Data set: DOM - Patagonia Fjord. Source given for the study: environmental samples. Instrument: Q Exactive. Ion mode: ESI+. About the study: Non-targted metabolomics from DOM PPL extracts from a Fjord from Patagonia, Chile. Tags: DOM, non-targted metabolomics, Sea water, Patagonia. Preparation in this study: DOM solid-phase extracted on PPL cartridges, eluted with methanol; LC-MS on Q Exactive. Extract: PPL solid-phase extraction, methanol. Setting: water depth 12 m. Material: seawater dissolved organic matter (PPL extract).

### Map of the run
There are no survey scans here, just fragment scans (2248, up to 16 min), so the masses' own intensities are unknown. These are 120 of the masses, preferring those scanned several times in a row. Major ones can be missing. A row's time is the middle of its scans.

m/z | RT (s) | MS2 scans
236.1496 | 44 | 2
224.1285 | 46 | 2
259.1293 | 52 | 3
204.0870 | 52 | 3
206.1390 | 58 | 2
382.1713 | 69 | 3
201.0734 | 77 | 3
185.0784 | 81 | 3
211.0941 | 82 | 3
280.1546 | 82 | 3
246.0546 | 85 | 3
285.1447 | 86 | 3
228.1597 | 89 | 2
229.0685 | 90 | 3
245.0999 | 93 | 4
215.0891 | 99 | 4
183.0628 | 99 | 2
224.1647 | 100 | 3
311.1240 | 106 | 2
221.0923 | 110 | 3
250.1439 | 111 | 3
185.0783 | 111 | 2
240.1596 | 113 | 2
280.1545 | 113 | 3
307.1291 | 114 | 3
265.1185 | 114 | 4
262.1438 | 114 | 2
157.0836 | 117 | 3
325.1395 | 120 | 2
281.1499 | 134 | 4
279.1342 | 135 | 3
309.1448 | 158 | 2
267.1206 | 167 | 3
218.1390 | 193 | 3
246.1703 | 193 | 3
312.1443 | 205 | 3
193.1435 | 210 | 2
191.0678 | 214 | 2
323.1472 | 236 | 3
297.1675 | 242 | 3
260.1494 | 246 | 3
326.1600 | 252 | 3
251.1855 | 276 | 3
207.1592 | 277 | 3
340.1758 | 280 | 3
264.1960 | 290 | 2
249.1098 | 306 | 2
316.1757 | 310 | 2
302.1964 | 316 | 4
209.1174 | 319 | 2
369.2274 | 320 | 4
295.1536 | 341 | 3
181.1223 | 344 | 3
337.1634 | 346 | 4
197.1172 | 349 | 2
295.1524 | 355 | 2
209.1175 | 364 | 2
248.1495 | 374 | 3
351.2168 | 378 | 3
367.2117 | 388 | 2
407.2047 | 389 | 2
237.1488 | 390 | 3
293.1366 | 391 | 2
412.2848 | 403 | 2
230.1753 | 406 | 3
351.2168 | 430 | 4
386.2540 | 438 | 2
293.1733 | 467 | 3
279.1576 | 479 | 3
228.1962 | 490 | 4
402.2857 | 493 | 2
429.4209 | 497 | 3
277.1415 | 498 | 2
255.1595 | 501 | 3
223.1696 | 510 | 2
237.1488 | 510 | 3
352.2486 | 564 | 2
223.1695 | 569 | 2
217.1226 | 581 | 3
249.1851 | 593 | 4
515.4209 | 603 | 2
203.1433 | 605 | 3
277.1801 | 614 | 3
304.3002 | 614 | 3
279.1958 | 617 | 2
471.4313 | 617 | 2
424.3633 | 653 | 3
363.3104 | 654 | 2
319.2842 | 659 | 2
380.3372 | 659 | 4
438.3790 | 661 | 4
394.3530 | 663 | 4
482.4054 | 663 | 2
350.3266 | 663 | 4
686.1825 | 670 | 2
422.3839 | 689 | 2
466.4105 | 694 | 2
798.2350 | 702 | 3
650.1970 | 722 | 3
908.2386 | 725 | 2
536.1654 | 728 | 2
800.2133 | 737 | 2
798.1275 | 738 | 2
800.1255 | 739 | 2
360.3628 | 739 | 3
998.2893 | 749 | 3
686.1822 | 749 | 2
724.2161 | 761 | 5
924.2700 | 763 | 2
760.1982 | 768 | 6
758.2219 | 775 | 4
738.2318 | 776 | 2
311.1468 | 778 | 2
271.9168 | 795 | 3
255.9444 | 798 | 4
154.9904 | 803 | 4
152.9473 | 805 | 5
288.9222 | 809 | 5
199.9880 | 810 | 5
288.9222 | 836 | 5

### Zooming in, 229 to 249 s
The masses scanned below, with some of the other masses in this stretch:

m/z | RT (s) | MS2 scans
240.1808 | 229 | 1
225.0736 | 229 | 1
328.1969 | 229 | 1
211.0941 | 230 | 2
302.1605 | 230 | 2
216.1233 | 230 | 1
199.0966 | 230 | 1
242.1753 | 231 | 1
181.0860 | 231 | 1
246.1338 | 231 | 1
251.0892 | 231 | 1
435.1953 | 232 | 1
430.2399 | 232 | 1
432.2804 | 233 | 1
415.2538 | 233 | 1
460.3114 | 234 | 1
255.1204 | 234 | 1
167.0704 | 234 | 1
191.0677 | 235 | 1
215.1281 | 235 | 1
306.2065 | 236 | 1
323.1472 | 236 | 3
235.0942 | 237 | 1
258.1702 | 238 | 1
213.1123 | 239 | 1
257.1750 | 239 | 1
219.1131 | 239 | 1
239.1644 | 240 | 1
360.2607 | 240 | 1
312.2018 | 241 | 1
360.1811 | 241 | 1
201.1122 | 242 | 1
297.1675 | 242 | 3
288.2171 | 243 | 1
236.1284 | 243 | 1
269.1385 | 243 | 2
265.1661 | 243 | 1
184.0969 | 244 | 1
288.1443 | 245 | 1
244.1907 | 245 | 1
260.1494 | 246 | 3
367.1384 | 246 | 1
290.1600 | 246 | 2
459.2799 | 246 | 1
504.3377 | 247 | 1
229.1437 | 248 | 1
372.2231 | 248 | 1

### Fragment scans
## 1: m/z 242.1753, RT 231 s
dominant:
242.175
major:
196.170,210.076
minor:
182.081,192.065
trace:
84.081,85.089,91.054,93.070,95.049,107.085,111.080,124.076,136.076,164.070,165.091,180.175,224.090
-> Ion C13H24NO3+, likely [M+H]+ of C13H23NO3; structure open.

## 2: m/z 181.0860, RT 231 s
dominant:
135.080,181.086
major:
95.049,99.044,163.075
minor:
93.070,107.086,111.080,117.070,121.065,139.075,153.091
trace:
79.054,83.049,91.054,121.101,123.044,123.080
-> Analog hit: 3,4-dihydroxyphenylglycol | OCC(O)c1ccc(O)c(O)c1 | [M+H-H2O]+ | delta +28.0313 | +C2H4. Ion formula C10H13O3+. The scaffold is a hypothesis.
Fragment ions: 181.086: C10H13O3+ precursor; 163.075: C10H11O2+; 153.091: C9H13O2+; 139.075: C8H11O2+; 135.080: C9H11O+; 123.044: C7H7O2+; 121.065: C8H9O+; 111.080: C7H11O+; 107.086: C8H11+; 95.049: C6H7O+; 93.070: C7H9+; 83.049: C5H7O+; 79.054: C6H7+

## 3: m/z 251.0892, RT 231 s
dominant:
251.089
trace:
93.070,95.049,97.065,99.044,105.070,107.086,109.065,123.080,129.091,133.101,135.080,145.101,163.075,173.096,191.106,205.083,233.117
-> Mass differences fit CH2O2 to 205.083. Low-mass fragments fit 135.080 C9H11O+, 129.091 C7H13O2+, 109.065 C7H9O+, 107.086 C8H11+, 105.070 C8H9+, 99.044 C5H7O2+, 97.065 C6H9O+, 95.049 C6H7O+, 93.070 C7H9+. Formula: undetermined. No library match.

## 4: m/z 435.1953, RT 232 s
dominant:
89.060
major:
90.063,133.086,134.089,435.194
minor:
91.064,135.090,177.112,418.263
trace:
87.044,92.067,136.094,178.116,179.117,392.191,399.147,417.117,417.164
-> Low-mass fragments fit 133.086 C6H13O3+, 89.060 C4H9O2+, 87.044 C4H7O2+. Often a marker: 133.086 (polyethylene glycol unit), 89.060 (polyethylene glycol unit); isomers are possible. Formula: undetermined. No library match.

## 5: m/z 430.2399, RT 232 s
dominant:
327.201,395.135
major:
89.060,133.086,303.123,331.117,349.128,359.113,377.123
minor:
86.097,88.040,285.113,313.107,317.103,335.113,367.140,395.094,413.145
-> Low-mass fragments fit 133.086 C6H13O3+, 89.060 C4H9O2+, 88.040 C3H6NO2+, 86.097 C5H12N+. Often a marker: 133.086 (polyethylene glycol unit), 89.060 (polyethylene glycol unit), 86.097 (leucine or isoleucine immonium); isomers are possible. Formula: undetermined. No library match.

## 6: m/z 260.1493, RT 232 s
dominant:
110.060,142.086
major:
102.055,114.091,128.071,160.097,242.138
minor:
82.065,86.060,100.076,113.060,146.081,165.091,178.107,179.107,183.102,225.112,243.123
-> The ion is C12H22NO5+. Confidence 0.98.
Fragment ions: 243.123: C12H19O5+; 242.138: C12H20NO4+; 225.112: C12H17O4+; 183.102: C10H15O3+; 179.107: C11H15O2+; 178.107: C7H16NO4+; 165.091: C10H13O2+; 160.097: C7H14NO3+; 146.081: C6H12NO3+; 142.086: C7H12NO2+; 128.071: C6H10NO2+; 114.091: C6H12NO+; 113.060: C6H9O2+; 110.060: C6H8NO+; 102.055: C4H8NO2+; 100.076: C5H10NO+; 86.060: C4H8NO+; 82.065: C5H8N+

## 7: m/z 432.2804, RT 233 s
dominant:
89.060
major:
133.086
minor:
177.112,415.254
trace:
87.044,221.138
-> Likely Nonaethylene glycol, OCCOCCOCCOCCOCCOCCOCCOCCOCCO (C18H38O10, [M+NH4]+). Confidence 0.88. Class: Organooxygen compounds.
Fragment ions: 415.254: C18H39O10+; 177.112: C8H17O4+; 133.086: C6H13O3+; 89.060: C4H9O2+; 87.044: C4H7O2+
Chance of each structure for C18H38O10 [M+NH4]+: 88% Nonaethylene glycol, OCCOCCOCCOCCOCCOCCOCCOCCOCCO; 12% other

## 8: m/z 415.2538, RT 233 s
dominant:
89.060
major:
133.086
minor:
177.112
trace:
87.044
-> Elutes with scan 7, and together they fit one molecule, C18H38O10, as [M+NH4]+ there and [M+H]+ here. Tentative: Nonaethylene glycol (C18H38O10, [M+H]+), OCCOCCOCCOCCOCCOCCOCCOCCOCCO, or a close isomer. Compound class: Organic oxygen compounds / Organooxygen compounds.
Fragment ions: 177.112: C8H17O4+; 133.086: C6H13O3+; 89.060: C4H9O2+; 87.044: C4H7O2+

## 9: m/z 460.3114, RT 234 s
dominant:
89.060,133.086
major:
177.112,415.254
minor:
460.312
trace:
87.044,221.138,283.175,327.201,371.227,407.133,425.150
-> Ion C20H46NO10+, likely [M+NH4]+ of C20H42O10; structure open. Confidence 0.88. Class: Organooxygen compounds.
Fragment ions: 460.312: C20H46NO10+ precursor; 415.254: C18H39O10+; 371.227: C16H35O9+; 327.201: C14H31O8+; 283.175: C12H27O7+; 221.138: C10H21O5+; 177.112: C8H17O4+; 133.086: C6H13O3+; 89.060: C4H9O2+; 87.044: C4H7O2+
Chance of each structure for C20H42O10 [M+NH4]+: 54% PEG-10EO, CCOCCOCCOCCOCCOCCOCCOCCOCCOCCO; 46% other

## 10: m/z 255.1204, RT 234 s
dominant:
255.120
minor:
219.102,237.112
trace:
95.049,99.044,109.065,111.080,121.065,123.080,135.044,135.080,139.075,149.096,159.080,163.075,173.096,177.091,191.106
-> Ion formula probably C11H20NaO5+. Another ion of the same compound would help confirm this. Confidence 0.76.
Fragment ions: 255.120: C11H20NaO5+ precursor; 177.091: C11H13O2+; 163.075: C10H11O2+; 159.080: C11H11O+; 149.096: C10H13O+; 139.075: C8H11O2+; 135.080: C9H11O+; 135.044: C8H7O2+; 121.065: C8H9O+; 111.080: C7H11O+; 109.065: C7H9O+; 99.044: C5H7O2+; 95.049: C6H7O+

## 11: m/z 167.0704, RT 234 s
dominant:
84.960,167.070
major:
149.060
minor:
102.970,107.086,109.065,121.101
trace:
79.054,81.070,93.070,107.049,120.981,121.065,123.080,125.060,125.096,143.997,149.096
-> Ion C9H11O3+, likely [M+H]+ of C9H10O3; structure open.

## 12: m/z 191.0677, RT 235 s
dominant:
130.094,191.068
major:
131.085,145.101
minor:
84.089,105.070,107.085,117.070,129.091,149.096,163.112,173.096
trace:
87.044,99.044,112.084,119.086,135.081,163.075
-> Ion formula probably C9H12NaO3+. Another ion of the same compound would help confirm this.

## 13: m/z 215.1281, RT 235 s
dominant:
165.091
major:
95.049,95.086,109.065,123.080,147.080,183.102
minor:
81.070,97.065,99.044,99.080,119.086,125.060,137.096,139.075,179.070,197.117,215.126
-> The ion is C11H19O4+. Confidence 1.00.
Fragment ions: 215.126: C11H19O4+ precursor; 197.117: C11H17O3+; 183.102: C10H15O3+; 165.091: C10H13O2+; 147.080: C10H11O+; 139.075: C8H11O2+; 137.096: C9H13O+; 125.060: C7H9O2+; 119.086: C9H11+; 109.065: C7H9O+; 99.080: C6H11O+; 99.044: C5H7O2+; 97.065: C6H9O+; 95.086: C7H11+; 95.049: C6H7O+; 81.070: C6H9+

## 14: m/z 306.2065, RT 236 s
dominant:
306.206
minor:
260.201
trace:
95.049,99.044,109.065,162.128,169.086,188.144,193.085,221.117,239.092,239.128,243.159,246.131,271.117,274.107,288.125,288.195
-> Ion C18H28NO3+, likely [M+H]+ of C18H27NO3; structure open. Confidence 0.73.
Fragment ions: 306.206: C18H28NO3+ precursor; 288.195: C18H26NO2+; 260.201: C17H26NO+; 221.117: C13H17O3+; 193.085: C11H13O3+; 188.144: C13H18N+; 169.086: C9H13O3+; 162.128: C11H16N+; 109.065: C7H9O+; 99.044: C5H7O2+; 95.049: C6H7O+

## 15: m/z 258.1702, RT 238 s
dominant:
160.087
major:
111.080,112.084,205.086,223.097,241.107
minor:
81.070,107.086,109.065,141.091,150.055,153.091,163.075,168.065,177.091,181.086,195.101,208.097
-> Ion formula probably C13H24NO4+.

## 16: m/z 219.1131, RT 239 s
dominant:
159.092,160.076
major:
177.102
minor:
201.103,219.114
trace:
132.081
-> Ion C12H15N2O2+, likely [M+H]+ of C12H14N2O2; structure open. Confidence 1.00. Class: Indoles and derivatives.
Fragment ions: 219.114: C12H15N2O2+ precursor; 201.103: C12H13N2O+; 177.102: C10H13N2O+; 160.076: C10H10NO+; 159.092: C10H11N2+; 132.081: C9H10N+
Chance of each structure for C12H14N2O2 [M+H]+: 11% N-Acetylserotonin, CC(=O)NCCc1c[nH]c2ccc(O)cc12; 3% 3a-acetoxyl-1,2,3,3a,8,8a-hexahydropyrrolo-[2,3-b]indol, CC(=O)OC12CCNC1Nc1ccccc12; 86% other

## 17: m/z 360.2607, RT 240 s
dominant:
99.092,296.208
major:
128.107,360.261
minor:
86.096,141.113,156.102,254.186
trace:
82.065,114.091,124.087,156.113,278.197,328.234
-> Low-mass fragments fit 156.113 C7H14N3O+, 156.102 C8H14NO2+, 141.113 C6H13N4+, 128.107 C7H14NO+, 124.087 C6H10N3+, 114.091 C6H12NO+, 99.092 C5H11N2+, 86.096 C5H12N+, 82.065 C5H8N+. Ranked ion formulas (unconfirmed): C16H34N5O4+ 0.38. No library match.

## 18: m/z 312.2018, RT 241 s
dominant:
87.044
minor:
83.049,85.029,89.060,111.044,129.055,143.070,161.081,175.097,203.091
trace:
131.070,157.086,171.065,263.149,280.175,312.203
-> Ion C13H30NO7+, likely [M+NH4]+ of C13H26O7; structure open. Confidence 0.90.
Fragment ions: 312.203: C13H30NO7+ precursor; 280.175: C12H26NO6+; 263.149: C12H23O6+; 171.065: C8H11O4+; 161.081: C7H13O4+; 143.070: C7H11O3+; 131.070: C6H11O3+; 129.055: C6H9O3+; 111.044: C6H7O2+; 89.060: C4H9O2+; 87.044: C4H7O2+; 85.029: C4H5O2+; 83.049: C5H7O+

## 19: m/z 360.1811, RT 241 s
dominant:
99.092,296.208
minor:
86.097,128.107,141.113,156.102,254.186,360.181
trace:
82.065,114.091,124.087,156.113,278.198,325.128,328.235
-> Low-mass fragments fit 156.113 C7H14N3O+, 156.102 C8H14NO2+, 141.113 C6H13N4+, 128.107 C7H14NO+, 124.087 C6H10N3+, 114.091 C6H12NO+, 99.092 C5H11N2+, 86.097 C5H12N+, 82.065 C5H8N+. Often a marker: 86.097 (leucine or isoleucine immonium); isomers are possible. Formula: undetermined. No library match.

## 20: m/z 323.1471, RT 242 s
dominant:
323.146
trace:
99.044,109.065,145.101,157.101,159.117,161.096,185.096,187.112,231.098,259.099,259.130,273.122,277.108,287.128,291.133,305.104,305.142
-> Ion formula probably C15H24NaO6+. Another ion of the same compound would help confirm this. Confidence 0.87.
Fragment ions: 323.146: C15H24NaO6+ precursor; 259.130: C14H20NaO3+; 231.098: C12H16NaO3+; 187.112: C13H15O+; 185.096: C13H13O+; 161.096: C11H13O+; 159.117: C12H15+; 157.101: C12H13+; 145.101: C11H13+; 109.065: C7H9O+; 99.044: C5H7O2+

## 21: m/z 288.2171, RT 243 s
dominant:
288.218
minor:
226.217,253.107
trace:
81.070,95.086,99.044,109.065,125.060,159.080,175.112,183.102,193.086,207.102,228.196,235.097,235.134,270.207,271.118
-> Mass differences fit H2O to 270.207, C2H4O2 to 228.196. Low-mass fragments fit 99.044 C5H7O2+, 95.086 C7H11+, 81.070 C6H9+. Formula: undetermined. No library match.

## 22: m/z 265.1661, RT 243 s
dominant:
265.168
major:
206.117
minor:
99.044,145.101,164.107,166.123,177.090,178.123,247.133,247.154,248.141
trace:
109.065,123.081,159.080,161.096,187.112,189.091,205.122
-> Formula only (level 4): C13H20N4O2, [M+H]+.
Fragment ions: 265.168: C13H21N4O2+ precursor; 247.154: C13H19N4O+; 206.117: C12H16NO2+; 178.123: C11H16NO+; 177.090: C9H11N3O+•; 166.123: C10H16NO+; 164.107: C10H14NO+; 161.096: C11H13O+; 159.080: C11H11O+; 145.101: C11H13+; 109.065: C7H9O+; 99.044: C5H7O2+

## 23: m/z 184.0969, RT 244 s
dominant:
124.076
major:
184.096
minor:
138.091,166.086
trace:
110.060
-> The ion is C9H14NO3+. Confidence 1.00.
Fragment ions: 184.096: C9H14NO3+ precursor; 166.086: C9H12NO2+; 138.091: C8H12NO+; 124.076: C7H10NO+; 110.060: C6H8NO+

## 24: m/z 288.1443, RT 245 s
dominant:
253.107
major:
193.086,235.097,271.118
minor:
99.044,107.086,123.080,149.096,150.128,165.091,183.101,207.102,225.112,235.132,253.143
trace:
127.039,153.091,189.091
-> The ion is C13H22NO6+. Confidence 1.00.
Fragment ions: 271.118: C13H19O6+; 253.107: C13H17O5+; 235.097: C13H15O4+; 225.112: C12H17O4+; 207.102: C12H15O3+; 193.086: C11H13O3+; 189.091: C12H13O2+; 183.101: C10H15O3+; 165.091: C10H13O2+; 153.091: C9H13O2+; 150.128: C10H16N+; 149.096: C10H13O+; 127.039: C6H7O3+; 107.086: C8H11+; 99.044: C5H7O2+

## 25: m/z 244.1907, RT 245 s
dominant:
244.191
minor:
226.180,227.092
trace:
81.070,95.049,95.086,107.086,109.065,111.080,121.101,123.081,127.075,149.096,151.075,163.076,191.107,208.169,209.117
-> Ion formula probably C13H26NO3+. Confidence 0.82.
Fragment ions: 244.191: C13H26NO3+ precursor; 226.180: C13H24NO2+; 208.169: C13H22NO+; 149.096: C10H13O+; 127.075: C7H11O2+; 111.080: C7H11O+; 109.065: C7H9O+; 107.086: C8H11+; 95.086: C7H11+; 95.049: C6H7O+; 81.070: C6H9+

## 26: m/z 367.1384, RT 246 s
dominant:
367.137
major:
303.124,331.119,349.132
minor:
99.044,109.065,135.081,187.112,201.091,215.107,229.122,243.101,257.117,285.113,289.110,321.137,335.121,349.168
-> Ion C18H23O8+, likely [M+H]+ of C18H22O8; structure open. Confidence 0.94.
Fragment ions: 367.137: C18H23O8+ precursor; 331.119: C18H19O6+; 285.113: C17H17O4+; 257.117: C16H17O3+; 243.101: C15H15O3+; 229.122: C15H17O2+; 215.107: C14H15O2+; 201.091: C13H13O2+; 187.112: C13H15O+; 135.081: C9H11O+; 109.065: C7H9O+; 99.044: C5H7O2+

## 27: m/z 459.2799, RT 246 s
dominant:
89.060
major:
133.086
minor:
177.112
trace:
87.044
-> decaethylene glycol, OCCOCCOCCOCCOCCOCCOCCOCCOCCOCCO; C20H42O11, [M+H]+. No standard was run. Confidence 0.92. Class: Organooxygen compounds.
Fragment ions: 177.112: C8H17O4+; 133.086: C6H13O3+; 89.060: C4H9O2+; 87.044: C4H7O2+
Chance of each structure for C20H42O11 [M+H]+: 92% decaethylene glycol, OCCOCCOCCOCCOCCOCCOCCOCCOCCOCCO; 8% other

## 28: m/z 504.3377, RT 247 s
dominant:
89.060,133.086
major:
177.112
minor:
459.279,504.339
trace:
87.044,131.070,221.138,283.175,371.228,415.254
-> Tentatively CCOCCOCCOCCOCCOCCOCCOCCOCCOCCOCCO (C22H46O11, [M+NH4]+). Confidence 0.52. Class: Organooxygen compounds.
Fragment ions: 504.339: C22H50NO11+ precursor; 459.279: C20H43O11+; 221.138: C10H21O5+; 177.112: C8H17O4+; 133.086: C6H13O3+; 89.060: C4H9O2+; 87.044: C4H7O2+
Chance of each structure for C22H46O11 [M+NH4]+: 52% CCOCCOCCOCCOCCOCCOCCOCCOCCOCCOCCO; 3% OCCOCCOCCOCCOCCCCOCCOCCOCCOCCOCCO; 45% other

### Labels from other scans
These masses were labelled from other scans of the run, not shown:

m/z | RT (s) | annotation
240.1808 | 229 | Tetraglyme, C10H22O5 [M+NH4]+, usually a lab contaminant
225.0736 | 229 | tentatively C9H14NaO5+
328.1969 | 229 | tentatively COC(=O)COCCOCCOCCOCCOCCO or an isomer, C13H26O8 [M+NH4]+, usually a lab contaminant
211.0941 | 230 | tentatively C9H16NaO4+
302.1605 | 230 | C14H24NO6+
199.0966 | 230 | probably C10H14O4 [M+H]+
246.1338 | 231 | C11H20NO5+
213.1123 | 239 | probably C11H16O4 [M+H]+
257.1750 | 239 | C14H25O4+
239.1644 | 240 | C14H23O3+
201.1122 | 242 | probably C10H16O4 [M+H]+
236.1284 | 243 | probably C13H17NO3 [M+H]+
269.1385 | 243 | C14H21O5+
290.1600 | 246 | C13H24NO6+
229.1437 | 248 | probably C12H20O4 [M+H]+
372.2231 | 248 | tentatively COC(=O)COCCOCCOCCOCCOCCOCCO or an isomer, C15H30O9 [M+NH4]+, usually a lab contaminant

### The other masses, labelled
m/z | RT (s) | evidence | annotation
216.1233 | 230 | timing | probably [M+NH4]+ of the molecule that gives 199.0966 (C10H14O4)
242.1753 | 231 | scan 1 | probably C13H23NO3 [M+H]+
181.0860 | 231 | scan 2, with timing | probably [M+H-H2O]+ of the molecule that gives 199.0966 (C10H14O4)
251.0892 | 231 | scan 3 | unknown
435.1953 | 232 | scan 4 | unknown
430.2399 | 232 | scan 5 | unknown
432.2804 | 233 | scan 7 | likely Nonaethylene glycol, C18H38O10 [M+NH4]+, usually a lab contaminant
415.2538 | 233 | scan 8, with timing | probably [M+H]+ of the molecule that gives 432.2804 (likely Nonaethylene glycol), usually a lab contaminant
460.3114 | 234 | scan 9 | probably C20H42O10 [M+NH4]+, in a PEG-type series, so probably a contaminant
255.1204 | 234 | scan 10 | tentatively C11H20NaO5+
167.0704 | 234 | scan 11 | probably C9H10O3 [M+H]+
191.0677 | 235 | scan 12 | tentatively C9H12NaO3+
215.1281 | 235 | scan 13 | C11H19O4+
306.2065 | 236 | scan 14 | probably C18H27NO3 [M+H]+
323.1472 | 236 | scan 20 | tentatively C15H24NaO6+
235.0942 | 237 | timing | probably [M+Na]+ of the molecule that gives 213.1123 (C11H16O4)
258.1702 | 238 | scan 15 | tentatively C13H24NO4+
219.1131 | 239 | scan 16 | probably C12H14N2O2 [M+H]+
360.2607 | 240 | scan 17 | unknown
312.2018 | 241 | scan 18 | probably C13H26O7 [M+NH4]+
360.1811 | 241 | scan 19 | unknown
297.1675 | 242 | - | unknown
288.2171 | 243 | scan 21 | unknown
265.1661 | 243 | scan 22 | probably C13H20N4O2 [M+H]+
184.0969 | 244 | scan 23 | C9H14NO3+
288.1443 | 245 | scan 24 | C13H22NO6+
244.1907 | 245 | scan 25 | tentatively C13H26NO3+
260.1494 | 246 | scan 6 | C12H22NO5+
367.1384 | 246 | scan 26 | probably C18H22O8 [M+H]+
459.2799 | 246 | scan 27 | decaethylene glycol, C20H42O11 [M+H]+, usually a lab contaminant
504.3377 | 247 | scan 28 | tentatively CCOCCOCCOCCOCCOCCOCCOCCOCCOCCOCCO, C22H46O11 [M+NH4]+, usually a lab contaminant

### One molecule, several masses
- At 230 s, 3 masses probably come from one molecule, C10H14O4: 199.0966 [M+H]+, 216.1233 [M+NH4]+ and 181.0860 [M+H-H2O]+.
- At 233 s, 2 masses probably come from one molecule, likely Nonaethylene glycol (C18H38O10), usually a lab contaminant: 432.2804 [M+NH4]+ and 415.2538 [M+H]+.
- At 239 s, 2 masses probably come from one molecule, C11H16O4: 213.1123 [M+H]+ and 235.0942 [M+Na]+.